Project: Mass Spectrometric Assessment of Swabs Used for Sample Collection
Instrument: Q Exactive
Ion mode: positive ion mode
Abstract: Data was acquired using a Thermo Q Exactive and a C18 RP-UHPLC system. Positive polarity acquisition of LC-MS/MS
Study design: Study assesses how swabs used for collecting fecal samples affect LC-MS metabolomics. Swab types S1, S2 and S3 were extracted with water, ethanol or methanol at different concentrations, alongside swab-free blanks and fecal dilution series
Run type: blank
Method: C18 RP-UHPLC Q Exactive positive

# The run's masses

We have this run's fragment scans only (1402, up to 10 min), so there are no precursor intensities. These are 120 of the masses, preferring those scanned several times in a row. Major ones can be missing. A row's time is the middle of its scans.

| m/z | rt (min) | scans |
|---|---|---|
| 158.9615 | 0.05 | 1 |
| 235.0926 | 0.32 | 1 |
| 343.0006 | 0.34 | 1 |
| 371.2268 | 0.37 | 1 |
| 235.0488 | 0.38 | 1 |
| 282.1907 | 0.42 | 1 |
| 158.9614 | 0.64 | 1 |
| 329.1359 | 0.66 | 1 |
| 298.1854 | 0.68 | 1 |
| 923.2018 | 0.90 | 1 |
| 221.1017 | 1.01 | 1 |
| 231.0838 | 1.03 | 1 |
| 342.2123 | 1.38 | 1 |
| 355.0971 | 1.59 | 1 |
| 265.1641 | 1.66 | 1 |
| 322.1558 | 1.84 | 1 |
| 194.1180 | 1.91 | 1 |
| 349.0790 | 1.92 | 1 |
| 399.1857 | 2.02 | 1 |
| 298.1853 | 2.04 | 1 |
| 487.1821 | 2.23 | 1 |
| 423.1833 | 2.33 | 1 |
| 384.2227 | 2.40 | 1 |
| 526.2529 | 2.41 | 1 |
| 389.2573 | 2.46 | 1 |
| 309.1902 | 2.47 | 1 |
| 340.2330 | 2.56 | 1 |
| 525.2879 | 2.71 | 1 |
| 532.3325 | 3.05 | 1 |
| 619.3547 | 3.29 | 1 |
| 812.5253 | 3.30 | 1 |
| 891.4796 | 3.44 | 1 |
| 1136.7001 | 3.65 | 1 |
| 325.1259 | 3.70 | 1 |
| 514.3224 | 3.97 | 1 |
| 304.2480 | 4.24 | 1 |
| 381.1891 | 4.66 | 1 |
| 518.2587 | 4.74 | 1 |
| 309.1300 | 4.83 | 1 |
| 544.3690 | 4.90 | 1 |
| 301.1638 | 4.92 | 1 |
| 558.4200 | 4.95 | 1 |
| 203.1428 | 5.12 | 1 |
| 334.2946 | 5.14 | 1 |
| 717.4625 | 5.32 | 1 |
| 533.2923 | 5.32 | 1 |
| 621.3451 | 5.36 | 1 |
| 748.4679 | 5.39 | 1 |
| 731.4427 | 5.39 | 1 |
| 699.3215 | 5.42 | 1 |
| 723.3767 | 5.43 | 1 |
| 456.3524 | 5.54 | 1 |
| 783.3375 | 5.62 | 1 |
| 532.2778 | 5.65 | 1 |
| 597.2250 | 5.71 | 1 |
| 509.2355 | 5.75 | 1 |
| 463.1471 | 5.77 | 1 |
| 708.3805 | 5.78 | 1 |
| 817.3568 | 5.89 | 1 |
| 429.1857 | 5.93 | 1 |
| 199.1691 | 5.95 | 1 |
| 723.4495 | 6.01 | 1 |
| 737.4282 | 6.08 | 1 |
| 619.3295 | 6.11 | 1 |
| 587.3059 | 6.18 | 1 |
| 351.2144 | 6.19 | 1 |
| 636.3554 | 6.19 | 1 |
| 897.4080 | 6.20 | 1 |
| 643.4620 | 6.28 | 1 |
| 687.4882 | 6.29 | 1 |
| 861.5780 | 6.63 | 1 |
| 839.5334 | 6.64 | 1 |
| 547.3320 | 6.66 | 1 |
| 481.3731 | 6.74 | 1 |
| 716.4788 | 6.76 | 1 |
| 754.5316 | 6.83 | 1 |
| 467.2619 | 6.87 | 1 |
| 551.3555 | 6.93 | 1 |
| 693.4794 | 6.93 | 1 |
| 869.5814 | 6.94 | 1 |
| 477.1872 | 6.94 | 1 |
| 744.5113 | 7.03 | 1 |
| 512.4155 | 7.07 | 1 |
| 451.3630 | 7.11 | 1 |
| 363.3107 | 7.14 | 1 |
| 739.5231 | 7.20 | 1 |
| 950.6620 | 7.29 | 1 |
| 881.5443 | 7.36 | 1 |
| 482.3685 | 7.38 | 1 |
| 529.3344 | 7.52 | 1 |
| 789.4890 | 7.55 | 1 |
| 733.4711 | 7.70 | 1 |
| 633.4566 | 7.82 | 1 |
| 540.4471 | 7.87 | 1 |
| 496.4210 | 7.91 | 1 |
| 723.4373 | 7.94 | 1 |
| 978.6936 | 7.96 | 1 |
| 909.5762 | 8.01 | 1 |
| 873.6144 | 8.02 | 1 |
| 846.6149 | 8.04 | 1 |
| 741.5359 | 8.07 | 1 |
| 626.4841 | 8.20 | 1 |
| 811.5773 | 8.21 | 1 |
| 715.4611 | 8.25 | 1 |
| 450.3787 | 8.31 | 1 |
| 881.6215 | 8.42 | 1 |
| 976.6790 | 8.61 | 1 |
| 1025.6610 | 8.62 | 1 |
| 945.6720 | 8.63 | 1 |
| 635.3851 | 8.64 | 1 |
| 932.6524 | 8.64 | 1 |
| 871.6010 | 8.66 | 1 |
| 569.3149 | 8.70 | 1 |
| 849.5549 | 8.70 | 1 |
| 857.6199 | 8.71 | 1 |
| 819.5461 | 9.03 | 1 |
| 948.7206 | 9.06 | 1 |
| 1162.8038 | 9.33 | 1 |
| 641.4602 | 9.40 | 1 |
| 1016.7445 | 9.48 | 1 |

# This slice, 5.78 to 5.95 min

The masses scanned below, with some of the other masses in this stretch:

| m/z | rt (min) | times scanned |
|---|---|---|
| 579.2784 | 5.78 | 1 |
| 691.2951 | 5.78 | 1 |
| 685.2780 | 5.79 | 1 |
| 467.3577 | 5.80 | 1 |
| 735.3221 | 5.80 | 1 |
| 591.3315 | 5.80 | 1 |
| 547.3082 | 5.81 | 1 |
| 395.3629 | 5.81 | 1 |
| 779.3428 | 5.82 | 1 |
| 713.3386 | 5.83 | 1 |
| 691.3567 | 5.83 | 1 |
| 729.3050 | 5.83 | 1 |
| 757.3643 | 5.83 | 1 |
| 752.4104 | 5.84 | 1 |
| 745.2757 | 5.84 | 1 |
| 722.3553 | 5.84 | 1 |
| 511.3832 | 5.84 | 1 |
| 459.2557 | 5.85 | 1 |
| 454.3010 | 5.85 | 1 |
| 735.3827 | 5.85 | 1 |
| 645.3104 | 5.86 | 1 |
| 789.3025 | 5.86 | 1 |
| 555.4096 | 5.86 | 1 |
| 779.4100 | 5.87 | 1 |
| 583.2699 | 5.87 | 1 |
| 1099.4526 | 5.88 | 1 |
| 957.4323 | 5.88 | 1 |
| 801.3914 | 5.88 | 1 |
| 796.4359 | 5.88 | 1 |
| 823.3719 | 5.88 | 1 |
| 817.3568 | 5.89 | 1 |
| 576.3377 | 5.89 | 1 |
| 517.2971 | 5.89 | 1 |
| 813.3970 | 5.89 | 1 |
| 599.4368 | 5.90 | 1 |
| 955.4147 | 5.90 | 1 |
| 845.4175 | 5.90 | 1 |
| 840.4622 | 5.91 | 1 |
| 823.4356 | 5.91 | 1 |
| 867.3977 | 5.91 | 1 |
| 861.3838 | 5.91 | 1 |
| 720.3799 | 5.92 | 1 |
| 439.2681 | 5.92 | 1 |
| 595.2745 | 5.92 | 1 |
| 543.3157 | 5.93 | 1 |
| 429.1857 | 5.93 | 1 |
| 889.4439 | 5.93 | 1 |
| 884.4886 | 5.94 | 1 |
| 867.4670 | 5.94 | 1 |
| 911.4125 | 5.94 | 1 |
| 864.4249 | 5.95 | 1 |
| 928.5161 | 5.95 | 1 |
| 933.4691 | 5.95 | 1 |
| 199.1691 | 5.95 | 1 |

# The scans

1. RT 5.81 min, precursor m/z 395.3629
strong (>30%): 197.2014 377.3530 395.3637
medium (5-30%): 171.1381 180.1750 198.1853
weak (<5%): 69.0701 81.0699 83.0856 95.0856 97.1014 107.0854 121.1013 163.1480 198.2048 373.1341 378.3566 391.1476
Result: Best ion formula, uncertain: C24H47N2O2+. (p = 0.78).
Peak formulas, by exact mass:
395.3637 = C24H47N2O2+ precursor
377.3530 = C24H45N2O+ (loss of H2O)
198.1853 = C12H24NO+ (loss of C12H23NO)
197.2014 = C12H25N2+ (loss of C12H22O2)
180.1750 = C12H22N+
171.1381 = C10H19O2+
81.0699 = C6H9+

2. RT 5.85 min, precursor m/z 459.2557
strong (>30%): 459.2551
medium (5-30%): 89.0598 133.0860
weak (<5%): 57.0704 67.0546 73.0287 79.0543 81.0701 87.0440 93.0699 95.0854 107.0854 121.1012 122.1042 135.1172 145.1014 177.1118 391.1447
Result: Ion C21H40NaO9+, likely [M+Na]+ of C21H40O9; structure open. This ion alone may not settle the call. (p = 0.92).
Peak formulas, by exact mass:
459.2551 = C21H40NaO9+ precursor
107.0854 = C8H11+
95.0854 = C7H11+
93.0699 = C7H9+
89.0598 = C4H9O2+
87.0440 = C4H7O2+
81.0701 = C6H9+
79.0543 = C6H7+
67.0546 = C5H7+

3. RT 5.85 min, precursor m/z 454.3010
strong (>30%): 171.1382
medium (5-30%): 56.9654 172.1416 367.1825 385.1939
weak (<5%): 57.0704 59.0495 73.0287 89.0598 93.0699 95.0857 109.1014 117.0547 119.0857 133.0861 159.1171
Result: Elutes with scan 2, and together they fit one molecule, C21H40O9, as [M+Na]+ there and [M+NH4]+ here. So this ion is probably C21H44NO9+.
Peak formulas, by exact mass:
171.1382 = C10H19O2+
89.0598 = C4H9O2+
Ranked candidates for C21H40O9 [M+NH4]+:
12% CCCCCCCC(=O)OCCOCCOCCOCCOCCOCC(=O)OC
7% CCCCCCCC(=O)OCCOCCOCCOCCOCCOCCC(=O)O
81% something else

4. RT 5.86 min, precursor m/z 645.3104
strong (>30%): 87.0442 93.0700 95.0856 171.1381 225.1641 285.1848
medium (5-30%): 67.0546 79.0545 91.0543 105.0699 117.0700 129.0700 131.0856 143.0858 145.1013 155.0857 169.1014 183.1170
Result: Best ion formula, uncertain: C31H49O14+. (p = 0.65).
Peak formulas, by exact mass:
285.1848 = C19H25O2+
225.1641 = C17H21+
183.1170 = C14H15+
171.1381 = C10H19O2+
169.1014 = C13H13+
155.0857 = C12H11+
145.1013 = C11H13+
143.0858 = C11H11+
131.0856 = C10H11+
129.0700 = C10H9+
117.0700 = C9H9+
105.0699 = C8H9+
95.0856 = C7H11+
93.0700 = C7H9+
91.0543 = C7H7+
87.0442 = C4H7O2+
79.0545 = C6H7+
67.0546 = C5H7+

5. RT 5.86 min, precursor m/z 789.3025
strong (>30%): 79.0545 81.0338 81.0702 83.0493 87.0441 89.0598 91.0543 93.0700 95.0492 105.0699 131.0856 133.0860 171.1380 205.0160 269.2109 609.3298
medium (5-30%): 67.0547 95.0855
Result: Low-mass fragments fit 171.1380 C10H19O2+, 131.0856 C10H11+, 105.0699 C8H9+, 95.0855 C7H11+, 95.0492 C6H7O+, 93.0700 C7H9+, 91.0543 C7H7+, 89.0598 C4H9O2+, 87.0441 C4H7O2+, 83.0493 C5H7O+, 81.0702 C6H9+, 81.0338 C5H5O+, 79.0545 C6H7+, 67.0547 C5H7+. Commonly read as 91.0543 (benzyl or tropylium), 89.0598 (polyethylene glycol unit), though other structures fit.

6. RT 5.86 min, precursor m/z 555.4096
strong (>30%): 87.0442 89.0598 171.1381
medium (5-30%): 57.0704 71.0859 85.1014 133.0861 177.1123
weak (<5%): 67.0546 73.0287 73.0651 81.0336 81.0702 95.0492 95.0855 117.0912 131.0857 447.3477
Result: Ion C28H59O10+, likely [M+H]+ of C28H58O10; structure open. (p = 0.78).
Peak formulas, by exact mass:
171.1381 = C10H19O2+
117.0912 = C6H13O2+
89.0598 = C4H9O2+
87.0442 = C4H7O2+
85.1014 = C6H13+
73.0651 = C4H9O+
73.0287 = C3H5O2+
71.0859 = C5H11+
57.0704 = C4H9+
Ranked candidates for C28H58O10 [M+H]+:
43% CCCCCCCCCCOCCOCCOCCOCCOCCOCCOCCOCCOCCO
57% something else

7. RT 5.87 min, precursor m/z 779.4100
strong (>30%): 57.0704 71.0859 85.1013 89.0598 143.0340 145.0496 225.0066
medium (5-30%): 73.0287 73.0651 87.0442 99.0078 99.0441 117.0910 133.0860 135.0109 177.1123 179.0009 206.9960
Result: Low-mass fragments fit 143.0340 C6H7O4+, 117.0910 C6H13O2+, 99.0441 C5H7O2+, 99.0078 C4H3O3+, 89.0598 C4H9O2+, 87.0442 C4H7O2+, 85.1013 C6H13+, 73.0651 C4H9O+, 73.0287 C3H5O2+, 71.0859 C5H11+, 57.0704 C4H9+. Commonly read as 89.0598 (polyethylene glycol unit), though other structures fit.

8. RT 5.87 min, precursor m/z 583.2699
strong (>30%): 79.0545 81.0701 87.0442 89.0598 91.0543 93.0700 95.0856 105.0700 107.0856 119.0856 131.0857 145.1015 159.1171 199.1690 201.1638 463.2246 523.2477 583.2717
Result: Best ion formula, uncertain: C27H44NaO12+. This ion alone may not settle the call. (p = 0.51).
Peak formulas, by exact mass:
583.2717 = C27H44NaO12+ precursor
201.1638 = C15H21+
199.1690 = C12H23O2+
159.1171 = C12H15+
145.1015 = C11H13+
131.0857 = C10H11+
119.0856 = C9H11+
107.0856 = C8H11+
105.0700 = C8H9+
95.0856 = C7H11+
93.0700 = C7H9+
91.0543 = C7H7+
89.0598 = C4H9O2+
87.0442 = C4H7O2+
81.0701 = C6H9+
79.0545 = C6H7+

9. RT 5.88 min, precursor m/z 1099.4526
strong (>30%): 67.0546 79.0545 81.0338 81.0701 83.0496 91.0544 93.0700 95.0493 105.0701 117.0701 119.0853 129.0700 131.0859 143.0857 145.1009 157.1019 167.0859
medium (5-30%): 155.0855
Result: Low-mass fragments fit 157.1019 C12H13+, 155.0855 C12H11+, 145.1009 C11H13+, 143.0857 C11H11+, 131.0859 C10H11+, 129.0700 C10H9+, 119.0853 C9H11+, 117.0701 C9H9+, 105.0701 C8H9+, 95.0493 C6H7O+, 93.0700 C7H9+, 91.0544 C7H7+, 83.0496 C5H7O+, 81.0701 C6H9+, 81.0338 C5H5O+, 79.0545 C6H7+, 67.0546 C5H7+. Commonly read as 91.0544 (benzyl or tropylium), though other structures fit.

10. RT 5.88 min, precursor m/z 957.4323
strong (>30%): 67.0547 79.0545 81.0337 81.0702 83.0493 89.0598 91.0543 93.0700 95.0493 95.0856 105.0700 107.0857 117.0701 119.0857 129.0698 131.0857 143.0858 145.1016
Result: Best ion formula, uncertain: C47H65N4O17+. The call may need more than this one scan. (p = 0.63).
Peak formulas, by exact mass:
145.1016 = C11H13+
143.0858 = C11H11+
131.0857 = C10H11+
129.0698 = C10H9+
119.0857 = C9H11+
117.0701 = C9H9+
107.0857 = C8H11+
105.0700 = C8H9+
95.0856 = C7H11+
95.0493 = C6H7O+
93.0700 = C7H9+
91.0543 = C7H7+
89.0598 = C4H9O2+
83.0493 = C5H7O+
81.0702 = C6H9+
81.0337 = C5H5O+
79.0545 = C6H7+
67.0547 = C5H7+

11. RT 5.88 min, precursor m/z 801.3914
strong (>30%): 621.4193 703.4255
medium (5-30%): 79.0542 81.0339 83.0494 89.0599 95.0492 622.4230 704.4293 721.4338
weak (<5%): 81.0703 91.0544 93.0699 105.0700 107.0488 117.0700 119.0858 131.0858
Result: Low-mass fragments fit 95.0492 C6H7O+, 89.0599 C4H9O2+, 83.0494 C5H7O+, 81.0339 C5H5O+, 79.0542 C6H7+.

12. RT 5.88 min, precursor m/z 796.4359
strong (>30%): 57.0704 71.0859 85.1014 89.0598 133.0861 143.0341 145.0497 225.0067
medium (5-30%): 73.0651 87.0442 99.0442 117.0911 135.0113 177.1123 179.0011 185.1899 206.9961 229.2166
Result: Low-mass fragments fit 145.0497 C6H9O4+, 143.0341 C6H7O4+, 117.0911 C6H13O2+, 99.0442 C5H7O2+, 89.0598 C4H9O2+, 87.0442 C4H7O2+, 85.1014 C6H13+, 73.0651 C4H9O+, 71.0859 C5H11+, 57.0704 C4H9+. Commonly read as 89.0598 (polyethylene glycol unit), though other structures fit.

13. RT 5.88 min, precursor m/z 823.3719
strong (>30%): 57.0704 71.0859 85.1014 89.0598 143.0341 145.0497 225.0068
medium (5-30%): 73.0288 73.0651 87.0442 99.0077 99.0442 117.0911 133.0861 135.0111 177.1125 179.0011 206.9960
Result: Low-mass fragments fit 145.0497 C6H9O4+, 143.0341 C6H7O4+, 117.0911 C6H13O2+, 99.0442 C5H7O2+, 99.0077 C4H3O3+, 89.0598 C4H9O2+, 87.0442 C4H7O2+, 85.1014 C6H13+, 73.0651 C4H9O+, 73.0288 C3H5O2+, 71.0859 C5H11+, 57.0704 C4H9+. Commonly read as 89.0598 (polyethylene glycol unit), though other structures fit.

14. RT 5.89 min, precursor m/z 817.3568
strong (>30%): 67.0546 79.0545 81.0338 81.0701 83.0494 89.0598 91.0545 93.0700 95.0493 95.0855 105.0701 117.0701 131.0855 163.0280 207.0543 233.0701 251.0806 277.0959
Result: Low-mass fragments fit 131.0855 C10H11+, 117.0701 C9H9+, 105.0701 C8H9+, 95.0855 C7H11+, 95.0493 C6H7O+, 93.0700 C7H9+, 91.0545 C7H7+, 89.0598 C4H9O2+, 83.0494 C5H7O+, 81.0701 C6H9+, 81.0338 C5H5O+, 79.0545 C6H7+, 67.0546 C5H7+. Commonly read as 91.0545 (benzyl or tropylium), 89.0598 (polyethylene glycol unit), though other structures fit.

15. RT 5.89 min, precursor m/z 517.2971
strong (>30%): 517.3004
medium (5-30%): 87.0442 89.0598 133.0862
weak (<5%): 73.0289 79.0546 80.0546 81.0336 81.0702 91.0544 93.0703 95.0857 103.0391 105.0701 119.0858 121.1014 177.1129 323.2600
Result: Low-mass fragments fit 121.1014 C9H13+, 119.0858 C9H11+, 105.0701 C8H9+, 103.0391 C4H7O3+, 95.0857 C7H11+, 93.0703 C7H9+, 91.0544 C7H7+, 89.0598 C4H9O2+, 87.0442 C4H7O2+, 81.0702 C6H9+, 81.0336 C5H5O+, 79.0546 C6H7+, 73.0289 C3H5O2+. Commonly read as 91.0544 (benzyl or tropylium), 89.0598 (polyethylene glycol unit), though other structures fit.

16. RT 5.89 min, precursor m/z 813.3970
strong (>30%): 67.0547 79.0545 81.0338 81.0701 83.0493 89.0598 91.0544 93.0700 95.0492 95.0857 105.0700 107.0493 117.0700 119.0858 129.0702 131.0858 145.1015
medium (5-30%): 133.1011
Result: Low-mass fragments fit 145.1015 C11H13+, 131.0858 C10H11+, 129.0702 C10H9+, 119.0858 C9H11+, 117.0700 C9H9+, 107.0493 C7H7O+, 105.0700 C8H9+, 95.0857 C7H11+, 95.0492 C6H7O+, 93.0700 C7H9+, 91.0544 C7H7+, 89.0598 C4H9O2+, 83.0493 C5H7O+, 81.0701 C6H9+, 81.0338 C5H5O+, 79.0545 C6H7+, 67.0547 C5H7+. Commonly read as 91.0544 (benzyl or tropylium), 89.0598 (polyethylene glycol unit), though other structures fit.

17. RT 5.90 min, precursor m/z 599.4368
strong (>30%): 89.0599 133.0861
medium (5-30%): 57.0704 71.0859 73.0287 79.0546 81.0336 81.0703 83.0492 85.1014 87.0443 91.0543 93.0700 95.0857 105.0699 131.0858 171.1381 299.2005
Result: Tentatively CCCCCCCCCCOCCOCCOCCOCCOCCOCCOCCOCCOCCOCCO or a related isomer (C30H62O11, [M+H]+). (p = 0.51). Class: Organooxygen compounds. A better scan would help confirm this.
Peak formulas, by exact mass:
299.2005 = C20H27O2+
171.1381 = C10H19O2+
131.0858 = C10H11+
105.0699 = C8H9+
95.0857 = C7H11+
93.0700 = C7H9+
91.0543 = C7H7+
89.0599 = C4H9O2+
87.0443 = C4H7O2+
85.1014 = C6H13+
83.0492 = C5H7O+
81.0703 = C6H9+
81.0336 = C5H5O+
79.0546 = C6H7+
73.0287 = C3H5O2+
71.0859 = C5H11+
57.0704 = C4H9+

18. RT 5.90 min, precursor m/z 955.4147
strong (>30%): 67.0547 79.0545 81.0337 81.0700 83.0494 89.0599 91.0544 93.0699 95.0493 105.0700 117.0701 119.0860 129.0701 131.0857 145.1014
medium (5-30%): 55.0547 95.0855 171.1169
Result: Low-mass fragments fit 171.1169 C13H15+, 145.1014 C11H13+, 131.0857 C10H11+, 129.0701 C10H9+, 119.0860 C9H11+, 117.0701 C9H9+, 105.0700 C8H9+, 95.0855 C7H11+, 95.0493 C6H7O+, 93.0699 C7H9+, 91.0544 C7H7+, 89.0599 C4H9O2+, 83.0494 C5H7O+, 81.0700 C6H9+, 81.0337 C5H5O+, 79.0545 C6H7+, 67.0547 C5H7+, 55.0547 C4H7+. Commonly read as 91.0544 (benzyl or tropylium), 89.0599 (polyethylene glycol unit), though other structures fit.

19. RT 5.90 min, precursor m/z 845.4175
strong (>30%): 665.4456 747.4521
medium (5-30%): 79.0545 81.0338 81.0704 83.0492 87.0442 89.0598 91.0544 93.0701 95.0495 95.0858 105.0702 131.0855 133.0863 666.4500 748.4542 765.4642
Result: Low-mass fragments fit 131.0855 C10H11+, 105.0702 C8H9+, 95.0858 C7H11+, 95.0495 C6H7O+, 93.0701 C7H9+, 91.0544 C7H7+, 89.0598 C4H9O2+, 87.0442 C4H7O2+, 83.0492 C5H7O+, 81.0704 C6H9+, 81.0338 C5H5O+, 79.0545 C6H7+.

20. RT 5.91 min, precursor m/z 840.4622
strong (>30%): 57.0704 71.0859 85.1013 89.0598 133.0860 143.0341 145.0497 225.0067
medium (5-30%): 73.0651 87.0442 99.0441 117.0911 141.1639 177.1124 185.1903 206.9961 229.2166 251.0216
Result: Best ion formula, uncertain: C36H74NO18S+. (p = 0.68).
Peak formulas, by exact mass:
229.2166 = C14H29O2+
225.0067 = C6H9O7S+
206.9961 = C6H7O6S+
185.1903 = C12H25O+
145.0497 = C6H9O4+
143.0341 = C6H7O4+
141.1639 = C10H21+
117.0911 = C6H13O2+
99.0441 = C5H7O2+
89.0598 = C4H9O2+
87.0442 = C4H7O2+
85.1013 = C6H13+
73.0651 = C4H9O+
71.0859 = C5H11+
57.0704 = C4H9+

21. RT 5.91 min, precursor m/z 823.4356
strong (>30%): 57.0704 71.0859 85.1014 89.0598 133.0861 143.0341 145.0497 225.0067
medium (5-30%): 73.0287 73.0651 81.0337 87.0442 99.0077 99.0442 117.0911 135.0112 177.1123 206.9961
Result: Low-mass fragments fit 145.0497 C6H9O4+, 143.0341 C6H7O4+, 117.0911 C6H13O2+, 99.0442 C5H7O2+, 99.0077 C4H3O3+, 89.0598 C4H9O2+, 87.0442 C4H7O2+, 85.1014 C6H13+, 81.0337 C5H5O+, 73.0651 C4H9O+, 73.0287 C3H5O2+, 71.0859 C5H11+, 57.0704 C4H9+. Commonly read as 89.0598 (polyethylene glycol unit), though other structures fit.

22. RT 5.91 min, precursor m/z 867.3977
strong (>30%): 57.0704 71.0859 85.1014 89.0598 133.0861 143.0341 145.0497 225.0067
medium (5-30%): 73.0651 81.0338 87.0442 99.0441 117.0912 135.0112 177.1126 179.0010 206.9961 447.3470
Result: Low-mass fragments fit 145.0497 C6H9O4+, 143.0341 C6H7O4+, 117.0912 C6H13O2+, 99.0441 C5H7O2+, 89.0598 C4H9O2+, 87.0442 C4H7O2+, 85.1014 C6H13+, 81.0338 C5H5O+, 73.0651 C4H9O+, 71.0859 C5H11+, 57.0704 C4H9+. Commonly read as 89.0598 (polyethylene glycol unit), though other structures fit.

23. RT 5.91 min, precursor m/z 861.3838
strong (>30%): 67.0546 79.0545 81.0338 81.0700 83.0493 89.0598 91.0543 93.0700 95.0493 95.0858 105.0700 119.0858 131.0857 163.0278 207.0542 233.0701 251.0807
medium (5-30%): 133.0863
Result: Low-mass fragments fit 131.0857 C10H11+, 119.0858 C9H11+, 105.0700 C8H9+, 95.0858 C7H11+, 95.0493 C6H7O+, 93.0700 C7H9+, 91.0543 C7H7+, 89.0598 C4H9O2+, 83.0493 C5H7O+, 81.0700 C6H9+, 81.0338 C5H5O+, 79.0545 C6H7+, 67.0546 C5H7+. Commonly read as 91.0543 (benzyl or tropylium), 89.0598 (polyethylene glycol unit), though other structures fit.

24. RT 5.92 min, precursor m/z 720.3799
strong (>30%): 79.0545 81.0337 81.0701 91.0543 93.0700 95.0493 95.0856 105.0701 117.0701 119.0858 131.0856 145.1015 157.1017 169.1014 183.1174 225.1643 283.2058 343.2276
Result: Formula candidates: C34H58NO15+, score 0.76. If right, neutral C34H54O15, [M+NH4]+. Assuming C34H58NO15+: assigned product ions: 343.2276 C22H31O3+, 283.2058 C20H27O+, 225.1643 C17H21+, 183.1174 C14H15+, 169.1014 C13H13+, 157.1017 C12H13+, 145.1015 C11H13+, 131.0856 C10H11+, 119.0858 C9H11+, 117.0701 C9H9+, 105.0701 C8H9+, 95.0856 C7H11+, 95.0493 C6H7O+, 93.0700 C7H9+, 91.0543 C7H7+, 81.0701 C6H9+, 81.0337 C5H5O+, 79.0545 C6H7+.

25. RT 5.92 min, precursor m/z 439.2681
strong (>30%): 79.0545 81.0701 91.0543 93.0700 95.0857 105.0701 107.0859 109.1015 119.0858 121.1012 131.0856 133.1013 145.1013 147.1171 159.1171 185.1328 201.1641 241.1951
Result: Formula candidates: C24H39O7+, score 0.53. Assuming C24H39O7+: fragments: 241.1951 C18H25+, 201.1641 C15H21+, 185.1328 C14H17+, 159.1171 C12H15+, 147.1171 C11H15+, 145.1013 C11H13+, 131.0856 C10H11+, 121.1012 C9H13+, 119.0858 C9H11+, 109.1015 C8H13+, 107.0859 C8H11+, 105.0701 C8H9+, 95.0857 C7H11+, 93.0700 C7H9+, 91.0543 C7H7+, 81.0701 C6H9+, 79.0545 C6H7+.

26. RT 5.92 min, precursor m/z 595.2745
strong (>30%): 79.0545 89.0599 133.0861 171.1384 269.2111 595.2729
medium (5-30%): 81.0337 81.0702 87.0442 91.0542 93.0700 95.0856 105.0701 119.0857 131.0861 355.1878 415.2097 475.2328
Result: Low-mass fragments fit 171.1384 C10H19O2+, 131.0861 C10H11+, 119.0857 C9H11+, 105.0701 C8H9+, 95.0856 C7H11+, 93.0700 C7H9+, 91.0542 C7H7+, 89.0599 C4H9O2+, 87.0442 C4H7O2+, 81.0702 C6H9+, 81.0337 C5H5O+, 79.0545 C6H7+. Commonly read as 91.0542 (benzyl or tropylium), 89.0599 (polyethylene glycol unit), though other structures fit.

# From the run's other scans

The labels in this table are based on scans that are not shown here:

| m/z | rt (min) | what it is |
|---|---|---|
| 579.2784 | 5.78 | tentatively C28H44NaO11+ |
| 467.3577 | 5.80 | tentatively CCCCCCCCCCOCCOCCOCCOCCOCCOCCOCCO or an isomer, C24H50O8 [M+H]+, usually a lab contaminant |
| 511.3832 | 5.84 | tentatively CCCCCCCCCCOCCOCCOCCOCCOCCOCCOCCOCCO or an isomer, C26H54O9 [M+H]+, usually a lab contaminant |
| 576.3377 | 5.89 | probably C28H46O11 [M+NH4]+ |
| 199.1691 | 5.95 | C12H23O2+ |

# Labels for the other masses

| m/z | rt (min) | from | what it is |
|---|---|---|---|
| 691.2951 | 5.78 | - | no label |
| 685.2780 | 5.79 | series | likely an ethoxylated polymer, one of a series with steps of C2H4O |
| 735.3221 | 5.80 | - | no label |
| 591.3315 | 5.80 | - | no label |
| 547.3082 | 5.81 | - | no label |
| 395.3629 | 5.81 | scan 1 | tentatively C24H47N2O2+ |
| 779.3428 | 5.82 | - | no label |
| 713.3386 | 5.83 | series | likely an ethoxylated polymer, one of a series with steps of C2H4O |
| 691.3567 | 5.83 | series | likely an ethoxylated polymer, one of a series with steps of C2H4O |
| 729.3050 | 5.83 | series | likely an ethoxylated polymer, one of a series with steps of C2H4O |
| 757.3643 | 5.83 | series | likely an ethoxylated polymer, one of a series with steps of C2H4O |
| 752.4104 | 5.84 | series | likely an ethoxylated polymer, one of a series with steps of C2H4O |
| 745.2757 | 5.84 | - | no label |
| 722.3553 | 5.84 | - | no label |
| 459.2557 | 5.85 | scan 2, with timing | probably [M+Na]+ of the molecule that gives 454.3010 (C21H40O9) |
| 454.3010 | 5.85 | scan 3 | probably C21H40O9 [M+NH4]+ |
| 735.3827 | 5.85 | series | likely an ethoxylated polymer, one of a series with steps of C2H4O |
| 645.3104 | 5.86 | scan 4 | tentatively C31H49O14+ |
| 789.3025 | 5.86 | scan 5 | no label |
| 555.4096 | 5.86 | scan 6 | probably C28H58O10 [M+H]+, in a PEG-type series, so probably a contaminant |
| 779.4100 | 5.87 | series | likely an ethoxylated polymer, one of a series with steps of C2H4O |
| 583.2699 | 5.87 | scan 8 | tentatively C27H44NaO12+ |
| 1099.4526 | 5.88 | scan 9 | no label |
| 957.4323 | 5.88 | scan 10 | tentatively C47H65N4O17+ |
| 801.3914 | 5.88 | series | likely an ethoxylated polymer, one of a series with steps of C2H4O |
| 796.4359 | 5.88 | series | likely an ethoxylated polymer, one of a series with steps of C2H4O |
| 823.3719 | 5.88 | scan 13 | no label |
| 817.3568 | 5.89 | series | likely an ethoxylated polymer, one of a series with steps of C2H4O |
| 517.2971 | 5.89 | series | likely an ethoxylated polymer, one of a series with steps of C2H4O |
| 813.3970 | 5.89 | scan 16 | no label |
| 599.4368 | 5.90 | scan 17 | tentatively CCCCCCCCCCOCCOCCOCCOCCOCCOCCOCCOCCOCCOCCO or an isomer, C30H62O11 [M+H]+, usually a lab contaminant |
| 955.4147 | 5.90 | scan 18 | no label |
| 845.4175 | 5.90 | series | likely an ethoxylated polymer, one of a series with steps of C2H4O |
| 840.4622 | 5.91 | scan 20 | tentatively C36H74NO18S+, in a PEG-type series, so probably a contaminant |
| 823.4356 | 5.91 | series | likely an ethoxylated polymer, one of a series with steps of C2H4O |
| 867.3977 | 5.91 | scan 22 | no label |
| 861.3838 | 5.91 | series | likely an ethoxylated polymer, one of a series with steps of C2H4O |
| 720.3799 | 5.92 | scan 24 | no label |
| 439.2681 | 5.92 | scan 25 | no label |
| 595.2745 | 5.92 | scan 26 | no label |
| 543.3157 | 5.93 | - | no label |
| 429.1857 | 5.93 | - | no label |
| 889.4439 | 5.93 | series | likely an ethoxylated polymer, one of a series with steps of C2H4O |
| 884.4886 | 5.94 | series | likely an ethoxylated polymer, one of a series with steps of C2H4O |
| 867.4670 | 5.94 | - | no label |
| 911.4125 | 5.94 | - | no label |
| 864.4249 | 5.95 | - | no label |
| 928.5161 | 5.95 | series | likely an ethoxylated polymer, one of a series with steps of C2H4O |
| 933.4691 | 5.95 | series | likely an ethoxylated polymer, one of a series with steps of C2H4O |

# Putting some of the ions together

- At 5.85 min, 2 masses probably come from one molecule, C21H40O9: 454.3010 [M+NH4]+ and 459.2557 [M+Na]+.